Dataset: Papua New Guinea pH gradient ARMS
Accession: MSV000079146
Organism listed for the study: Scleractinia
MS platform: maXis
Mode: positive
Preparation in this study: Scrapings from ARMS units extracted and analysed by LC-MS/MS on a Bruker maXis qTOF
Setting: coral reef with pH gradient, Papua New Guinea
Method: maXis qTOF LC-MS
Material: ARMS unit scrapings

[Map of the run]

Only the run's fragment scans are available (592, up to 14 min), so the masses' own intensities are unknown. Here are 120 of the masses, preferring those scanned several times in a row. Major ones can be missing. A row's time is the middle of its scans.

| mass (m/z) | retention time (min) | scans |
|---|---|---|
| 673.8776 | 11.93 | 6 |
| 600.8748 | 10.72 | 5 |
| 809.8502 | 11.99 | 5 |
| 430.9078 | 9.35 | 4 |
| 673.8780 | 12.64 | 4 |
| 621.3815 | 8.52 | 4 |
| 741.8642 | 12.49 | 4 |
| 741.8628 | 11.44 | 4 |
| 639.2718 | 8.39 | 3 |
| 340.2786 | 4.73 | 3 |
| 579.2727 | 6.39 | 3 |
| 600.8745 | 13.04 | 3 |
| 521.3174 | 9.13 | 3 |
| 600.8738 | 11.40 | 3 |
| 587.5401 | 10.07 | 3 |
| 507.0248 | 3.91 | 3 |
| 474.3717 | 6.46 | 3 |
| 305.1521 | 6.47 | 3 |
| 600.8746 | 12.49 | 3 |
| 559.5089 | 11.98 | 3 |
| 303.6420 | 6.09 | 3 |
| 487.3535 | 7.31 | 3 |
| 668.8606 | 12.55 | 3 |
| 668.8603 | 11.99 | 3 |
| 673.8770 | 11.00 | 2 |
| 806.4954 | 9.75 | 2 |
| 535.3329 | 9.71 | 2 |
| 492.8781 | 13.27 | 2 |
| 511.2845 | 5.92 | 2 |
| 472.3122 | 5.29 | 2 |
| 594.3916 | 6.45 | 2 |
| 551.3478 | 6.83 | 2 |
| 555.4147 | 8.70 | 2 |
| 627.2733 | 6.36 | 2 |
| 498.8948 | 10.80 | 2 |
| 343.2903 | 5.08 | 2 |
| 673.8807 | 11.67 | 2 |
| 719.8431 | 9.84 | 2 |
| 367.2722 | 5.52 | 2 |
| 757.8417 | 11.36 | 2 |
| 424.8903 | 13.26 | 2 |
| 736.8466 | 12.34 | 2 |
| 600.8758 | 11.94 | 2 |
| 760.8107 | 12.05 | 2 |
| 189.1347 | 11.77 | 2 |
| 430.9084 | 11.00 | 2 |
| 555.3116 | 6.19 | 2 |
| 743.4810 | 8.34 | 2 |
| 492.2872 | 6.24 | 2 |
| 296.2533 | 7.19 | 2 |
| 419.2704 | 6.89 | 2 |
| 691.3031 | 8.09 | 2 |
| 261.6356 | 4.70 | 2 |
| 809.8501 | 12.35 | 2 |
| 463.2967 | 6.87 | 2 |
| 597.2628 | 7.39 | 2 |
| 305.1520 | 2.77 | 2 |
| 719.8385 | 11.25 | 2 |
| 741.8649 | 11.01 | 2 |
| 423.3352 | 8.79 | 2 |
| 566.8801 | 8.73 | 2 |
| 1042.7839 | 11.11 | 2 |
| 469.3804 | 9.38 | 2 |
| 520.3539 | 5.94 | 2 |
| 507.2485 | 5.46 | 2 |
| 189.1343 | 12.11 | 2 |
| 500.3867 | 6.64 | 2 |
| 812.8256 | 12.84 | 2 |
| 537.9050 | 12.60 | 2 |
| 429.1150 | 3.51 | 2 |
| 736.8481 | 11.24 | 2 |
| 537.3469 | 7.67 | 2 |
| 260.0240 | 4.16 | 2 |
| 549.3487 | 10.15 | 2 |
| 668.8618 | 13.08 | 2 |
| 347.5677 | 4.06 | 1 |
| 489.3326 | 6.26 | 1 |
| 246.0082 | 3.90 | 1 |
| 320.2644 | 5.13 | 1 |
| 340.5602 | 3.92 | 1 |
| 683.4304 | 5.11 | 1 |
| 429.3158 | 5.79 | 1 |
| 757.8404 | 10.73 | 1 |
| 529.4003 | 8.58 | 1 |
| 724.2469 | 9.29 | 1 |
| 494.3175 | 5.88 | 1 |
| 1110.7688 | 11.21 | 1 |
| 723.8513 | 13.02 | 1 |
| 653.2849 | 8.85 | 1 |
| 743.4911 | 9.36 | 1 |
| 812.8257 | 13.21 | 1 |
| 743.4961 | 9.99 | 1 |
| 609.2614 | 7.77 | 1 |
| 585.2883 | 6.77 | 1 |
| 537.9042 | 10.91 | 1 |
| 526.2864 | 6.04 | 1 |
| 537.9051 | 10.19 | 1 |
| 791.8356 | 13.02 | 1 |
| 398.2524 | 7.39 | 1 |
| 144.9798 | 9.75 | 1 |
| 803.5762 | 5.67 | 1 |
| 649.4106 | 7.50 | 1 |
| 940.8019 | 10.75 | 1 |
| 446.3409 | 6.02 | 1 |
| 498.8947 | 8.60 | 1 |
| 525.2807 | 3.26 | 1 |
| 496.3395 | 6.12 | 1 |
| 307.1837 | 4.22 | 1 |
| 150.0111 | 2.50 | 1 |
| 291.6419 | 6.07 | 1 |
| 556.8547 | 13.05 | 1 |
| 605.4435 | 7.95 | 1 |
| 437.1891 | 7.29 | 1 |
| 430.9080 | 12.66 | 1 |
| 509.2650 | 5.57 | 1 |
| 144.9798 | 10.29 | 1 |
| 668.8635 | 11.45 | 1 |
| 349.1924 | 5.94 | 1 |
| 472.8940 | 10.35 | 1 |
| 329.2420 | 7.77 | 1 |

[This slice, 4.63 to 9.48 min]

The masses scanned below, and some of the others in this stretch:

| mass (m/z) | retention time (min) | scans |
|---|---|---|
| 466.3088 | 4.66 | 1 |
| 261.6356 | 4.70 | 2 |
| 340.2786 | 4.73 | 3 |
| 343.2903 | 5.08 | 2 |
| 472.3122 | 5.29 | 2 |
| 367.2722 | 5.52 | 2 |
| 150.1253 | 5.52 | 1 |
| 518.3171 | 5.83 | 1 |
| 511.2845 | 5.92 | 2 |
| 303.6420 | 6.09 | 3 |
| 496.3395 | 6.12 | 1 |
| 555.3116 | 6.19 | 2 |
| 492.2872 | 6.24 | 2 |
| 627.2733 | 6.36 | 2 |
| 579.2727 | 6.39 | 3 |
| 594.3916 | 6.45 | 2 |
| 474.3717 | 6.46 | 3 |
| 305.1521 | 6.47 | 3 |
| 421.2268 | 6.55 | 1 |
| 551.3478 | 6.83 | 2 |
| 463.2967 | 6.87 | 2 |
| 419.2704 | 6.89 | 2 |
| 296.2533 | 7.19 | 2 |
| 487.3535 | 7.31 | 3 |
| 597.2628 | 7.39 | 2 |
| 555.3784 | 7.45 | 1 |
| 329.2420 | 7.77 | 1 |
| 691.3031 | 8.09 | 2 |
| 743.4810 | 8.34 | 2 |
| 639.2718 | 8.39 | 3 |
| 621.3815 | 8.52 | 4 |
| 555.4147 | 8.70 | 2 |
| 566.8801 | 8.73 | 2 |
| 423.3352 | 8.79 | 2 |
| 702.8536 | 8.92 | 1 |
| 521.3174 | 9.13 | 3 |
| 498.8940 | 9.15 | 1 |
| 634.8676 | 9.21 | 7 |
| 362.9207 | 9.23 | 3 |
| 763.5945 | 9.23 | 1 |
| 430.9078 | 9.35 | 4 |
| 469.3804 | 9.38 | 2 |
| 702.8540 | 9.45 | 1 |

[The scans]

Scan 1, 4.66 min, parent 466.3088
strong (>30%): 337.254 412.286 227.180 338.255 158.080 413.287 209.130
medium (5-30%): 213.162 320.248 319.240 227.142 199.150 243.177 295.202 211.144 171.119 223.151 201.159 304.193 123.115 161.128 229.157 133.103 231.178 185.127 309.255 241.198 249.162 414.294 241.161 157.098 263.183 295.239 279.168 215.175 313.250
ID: Best ion formula, uncertain: C33H40NO+. Possibly formed in the source.
Annotated peaks:
  m/z 337.254 C24H33O+ (C9H7N lost)
  m/z 319.240 C24H31+ (C9H9NO lost)
  m/z 313.250 C22H33O+ (C11H7N lost)
  m/z 309.255 C23H33+ (C10H7NO lost)
  m/z 295.239 C22H31+ (C11H9NO lost)
  m/z 295.202 C21H27O+ (C12H13N lost)
  m/z 249.162 C19H21+
  m/z 229.157 C16H21O+
  m/z 227.180 C17H23+
  m/z 227.142 C16H19O+
  m/z 213.162 C16H21+
  m/z 209.130 C16H17+
  m/z 123.115 C9H15+

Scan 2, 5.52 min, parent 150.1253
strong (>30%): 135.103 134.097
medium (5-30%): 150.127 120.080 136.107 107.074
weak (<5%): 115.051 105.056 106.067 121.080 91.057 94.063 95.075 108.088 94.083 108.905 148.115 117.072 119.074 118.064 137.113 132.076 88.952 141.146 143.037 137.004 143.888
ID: Ion formula C10H16N+; adduct and structure open. Class: Pyridines and derivatives.
Annotated peaks:
  m/z 150.127 C10H16N+ precursor
  m/z 134.097 C9H12N+ (CH4 lost)
  m/z 120.080 C8H10N+ (C2H6 lost)

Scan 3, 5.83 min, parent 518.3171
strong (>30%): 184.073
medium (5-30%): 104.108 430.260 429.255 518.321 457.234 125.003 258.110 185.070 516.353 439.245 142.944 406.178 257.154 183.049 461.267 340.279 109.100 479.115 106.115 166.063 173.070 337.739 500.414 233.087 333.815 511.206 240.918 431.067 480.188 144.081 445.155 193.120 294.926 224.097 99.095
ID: Best ion formula, uncertain: C24H50NNaO7P+. A better scan would help confirm this.
Annotated peaks:
  m/z 518.321 C24H50NNaO7P+ precursor
  m/z 461.267 C21H43NaO7P+ (C3H7N lost)
  m/z 257.154 C17H21O2+
  m/z 144.081 C10H10N+
  m/z 104.108 C5H14NO+

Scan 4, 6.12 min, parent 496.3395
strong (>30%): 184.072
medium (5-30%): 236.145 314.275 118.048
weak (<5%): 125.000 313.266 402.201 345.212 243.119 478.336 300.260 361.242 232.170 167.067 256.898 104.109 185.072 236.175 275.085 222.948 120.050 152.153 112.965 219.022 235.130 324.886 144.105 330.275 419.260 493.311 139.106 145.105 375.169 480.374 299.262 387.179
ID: Ion formula C24H51NO7P+; adduct and structure open. Class: Glycerophospholipids.
Annotated peaks:
  m/z 236.145 C17H18N+
  m/z 184.072 C5H15NO4P+
  m/z 125.000 C2H6O4P+
  m/z 118.048 C4H8NO3+

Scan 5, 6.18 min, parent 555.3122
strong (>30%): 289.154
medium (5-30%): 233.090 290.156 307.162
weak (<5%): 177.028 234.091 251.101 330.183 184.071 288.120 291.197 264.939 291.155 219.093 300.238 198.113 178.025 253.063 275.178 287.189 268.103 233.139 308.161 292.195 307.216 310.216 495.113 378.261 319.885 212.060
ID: Ion formula C24H54NaO8P2+; adduct and structure open. Class: Organic phosphoric acids and derivatives.
Annotated peaks:
  m/z 233.090 C8H19NaO4P+

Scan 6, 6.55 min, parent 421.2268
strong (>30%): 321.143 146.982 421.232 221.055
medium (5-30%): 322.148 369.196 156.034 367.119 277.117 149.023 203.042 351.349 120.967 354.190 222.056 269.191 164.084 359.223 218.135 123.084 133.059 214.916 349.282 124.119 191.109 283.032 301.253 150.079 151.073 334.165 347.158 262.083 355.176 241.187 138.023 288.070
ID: [M+Na]+ of C18H39O7P; best candidate, uncertain: Tri(butoxyethyl)phosphate, CCCCOCCOP(=O)(OCCOCCCC)OCCOCCCC.
Annotated peaks:
  m/z 421.232 C18H39NaO7P+ precursor
  m/z 347.158 C14H29NaO6P+ (C4H10O lost)
  m/z 321.143 C12H27NaO6P+ (C6H12O lost)
  m/z 277.117 C10H23NaO5P+ (C8H16O2 lost)
  m/z 203.042 C6H13NaO4P+
  m/z 146.982 C2H5NaO4P+
  m/z 120.967 C2H2O4P+
Structure candidates for C18H39O7P [M+Na]+, most likely first:
  Tri(butoxyethyl)phosphate, CCCCOCCOP(=O)(OCCOCCCC)OCCOCCCC 58%
  other 42%

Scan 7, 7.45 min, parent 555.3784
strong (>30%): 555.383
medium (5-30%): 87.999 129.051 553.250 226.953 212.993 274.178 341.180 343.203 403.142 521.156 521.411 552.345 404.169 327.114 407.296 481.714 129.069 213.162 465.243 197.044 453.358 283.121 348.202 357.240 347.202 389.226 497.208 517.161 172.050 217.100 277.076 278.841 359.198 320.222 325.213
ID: Best ion formula, uncertain: C29H57NaO6P+. Another ion of the same compound would help confirm this.

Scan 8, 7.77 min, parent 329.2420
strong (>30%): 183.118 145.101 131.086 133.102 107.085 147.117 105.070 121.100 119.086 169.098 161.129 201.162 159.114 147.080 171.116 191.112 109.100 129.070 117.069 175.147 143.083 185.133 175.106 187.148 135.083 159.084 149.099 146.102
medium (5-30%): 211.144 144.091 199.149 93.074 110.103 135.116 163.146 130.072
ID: Best ion formula, uncertain: C20H34NaO2+. The call may need more than this one scan.
Annotated peaks:
  m/z 187.148 C14H19+
  m/z 171.116 C13H15+
  m/z 147.117 C11H15+ (C9H19NaO2 lost)
  m/z 147.080 C10H11O+
  m/z 145.101 C11H13+
  m/z 133.102 C10H13+ (C10H21NaO2 lost)
  m/z 131.086 C10H11+
  m/z 129.070 C10H9+
  m/z 119.086 C9H11+
  m/z 107.085 C8H11+
  m/z 105.070 C8H9+

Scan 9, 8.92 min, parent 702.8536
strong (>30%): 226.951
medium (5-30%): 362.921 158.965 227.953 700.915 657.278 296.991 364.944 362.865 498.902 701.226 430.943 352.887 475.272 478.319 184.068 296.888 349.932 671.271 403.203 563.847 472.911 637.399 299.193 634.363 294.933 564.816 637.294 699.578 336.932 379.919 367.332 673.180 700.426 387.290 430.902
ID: Reads as salt cluster ion (C7H14O21P2Na9+). A better scan would help confirm this.

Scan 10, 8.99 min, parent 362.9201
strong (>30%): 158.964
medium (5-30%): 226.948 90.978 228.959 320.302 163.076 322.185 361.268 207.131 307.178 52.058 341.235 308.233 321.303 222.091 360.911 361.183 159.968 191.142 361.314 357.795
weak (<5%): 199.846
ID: Reads as inorganic or metal-containing ion. A better scan would help confirm this.

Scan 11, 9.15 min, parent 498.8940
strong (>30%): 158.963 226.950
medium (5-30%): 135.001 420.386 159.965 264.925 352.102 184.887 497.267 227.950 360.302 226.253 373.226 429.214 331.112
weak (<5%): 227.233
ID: Reads as inorganic or metal-containing ion.

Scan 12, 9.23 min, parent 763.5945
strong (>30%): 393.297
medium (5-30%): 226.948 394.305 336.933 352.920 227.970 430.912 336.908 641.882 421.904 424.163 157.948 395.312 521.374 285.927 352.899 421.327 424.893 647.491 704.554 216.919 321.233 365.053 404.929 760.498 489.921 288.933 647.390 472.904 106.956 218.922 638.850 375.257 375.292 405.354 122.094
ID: Tentatively the lipid PC 33:1 (C41H80NO8P, [M+NH4]+). A better scan would help confirm this.
Annotated peaks:
  m/z 704.554 C39H79NO7P+ (C2H5NO lost)
  m/z 647.491 C38H68N2O4P+
  m/z 122.094 C8H12N+

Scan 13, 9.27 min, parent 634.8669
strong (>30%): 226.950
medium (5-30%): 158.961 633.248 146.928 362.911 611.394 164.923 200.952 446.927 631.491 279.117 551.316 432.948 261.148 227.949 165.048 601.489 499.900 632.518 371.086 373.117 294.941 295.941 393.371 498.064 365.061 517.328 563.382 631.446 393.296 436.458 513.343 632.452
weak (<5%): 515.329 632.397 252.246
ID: Reads as inorganic or metal-containing ion. A better scan would help confirm this.

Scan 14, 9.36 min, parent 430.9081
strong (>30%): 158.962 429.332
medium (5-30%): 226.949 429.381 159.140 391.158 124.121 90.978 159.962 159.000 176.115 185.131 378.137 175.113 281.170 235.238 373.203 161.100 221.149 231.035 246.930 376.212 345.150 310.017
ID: Reads as inorganic or metal-containing ion. A better scan would help confirm this.

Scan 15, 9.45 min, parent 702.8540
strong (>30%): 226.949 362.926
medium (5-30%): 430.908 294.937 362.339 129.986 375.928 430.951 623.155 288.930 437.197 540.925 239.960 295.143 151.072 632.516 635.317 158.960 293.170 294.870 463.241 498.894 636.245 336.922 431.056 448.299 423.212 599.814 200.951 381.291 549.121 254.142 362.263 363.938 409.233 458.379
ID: Reads as salt cluster ion (C7H14O21P2Na9+). A better scan would help confirm this.

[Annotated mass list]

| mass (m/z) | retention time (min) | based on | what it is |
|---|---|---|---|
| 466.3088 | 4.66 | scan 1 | tentatively C33H40NO+ |
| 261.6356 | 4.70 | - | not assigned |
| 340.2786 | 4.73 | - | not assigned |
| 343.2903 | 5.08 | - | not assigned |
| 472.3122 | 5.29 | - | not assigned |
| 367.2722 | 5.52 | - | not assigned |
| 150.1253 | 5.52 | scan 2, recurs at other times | C10H16N+ (perhaps background, or a peak's tail) |
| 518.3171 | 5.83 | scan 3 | tentatively C24H50NNaO7P+ |
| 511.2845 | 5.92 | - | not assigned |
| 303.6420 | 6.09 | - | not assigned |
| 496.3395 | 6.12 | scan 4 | C24H51NO7P+ |
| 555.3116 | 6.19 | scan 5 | C24H54NaO8P2+ |
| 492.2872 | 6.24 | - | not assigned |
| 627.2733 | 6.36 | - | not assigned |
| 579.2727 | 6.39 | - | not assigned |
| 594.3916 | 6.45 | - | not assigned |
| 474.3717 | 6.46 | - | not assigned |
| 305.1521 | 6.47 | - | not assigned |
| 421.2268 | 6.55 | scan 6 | tentatively Tri(butoxyethyl)phosphate, C18H39O7P [M+Na]+, usually a lab contaminant |
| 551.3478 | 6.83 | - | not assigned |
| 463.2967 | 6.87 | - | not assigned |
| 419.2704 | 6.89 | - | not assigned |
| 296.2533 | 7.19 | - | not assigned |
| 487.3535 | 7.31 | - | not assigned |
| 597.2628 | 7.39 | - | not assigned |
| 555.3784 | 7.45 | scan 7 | tentatively C29H57NaO6P+ |
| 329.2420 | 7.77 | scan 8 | tentatively C20H34NaO2+ |
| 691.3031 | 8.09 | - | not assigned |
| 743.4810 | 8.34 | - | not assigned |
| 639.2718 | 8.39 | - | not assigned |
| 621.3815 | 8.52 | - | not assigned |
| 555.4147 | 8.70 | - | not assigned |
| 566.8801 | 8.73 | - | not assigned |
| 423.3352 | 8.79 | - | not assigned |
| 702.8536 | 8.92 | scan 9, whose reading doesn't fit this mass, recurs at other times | not assigned (perhaps background, or a peak's tail) |
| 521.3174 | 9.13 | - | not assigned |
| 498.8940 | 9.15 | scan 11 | probably an inorganic or metal-containing ion |
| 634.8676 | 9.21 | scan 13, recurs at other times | probably an inorganic or metal-containing ion (perhaps background, or a peak's tail) |
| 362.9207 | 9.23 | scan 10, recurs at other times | probably an inorganic or metal-containing ion (perhaps background, or a peak's tail) |
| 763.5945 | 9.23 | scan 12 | tentatively PC 33:1, C41H80NO8P [M+NH4]+ |
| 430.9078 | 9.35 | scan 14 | probably an inorganic or metal-containing ion |
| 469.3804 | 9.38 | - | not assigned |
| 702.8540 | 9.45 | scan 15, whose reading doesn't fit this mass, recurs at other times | not assigned (perhaps background, or a peak's tail) |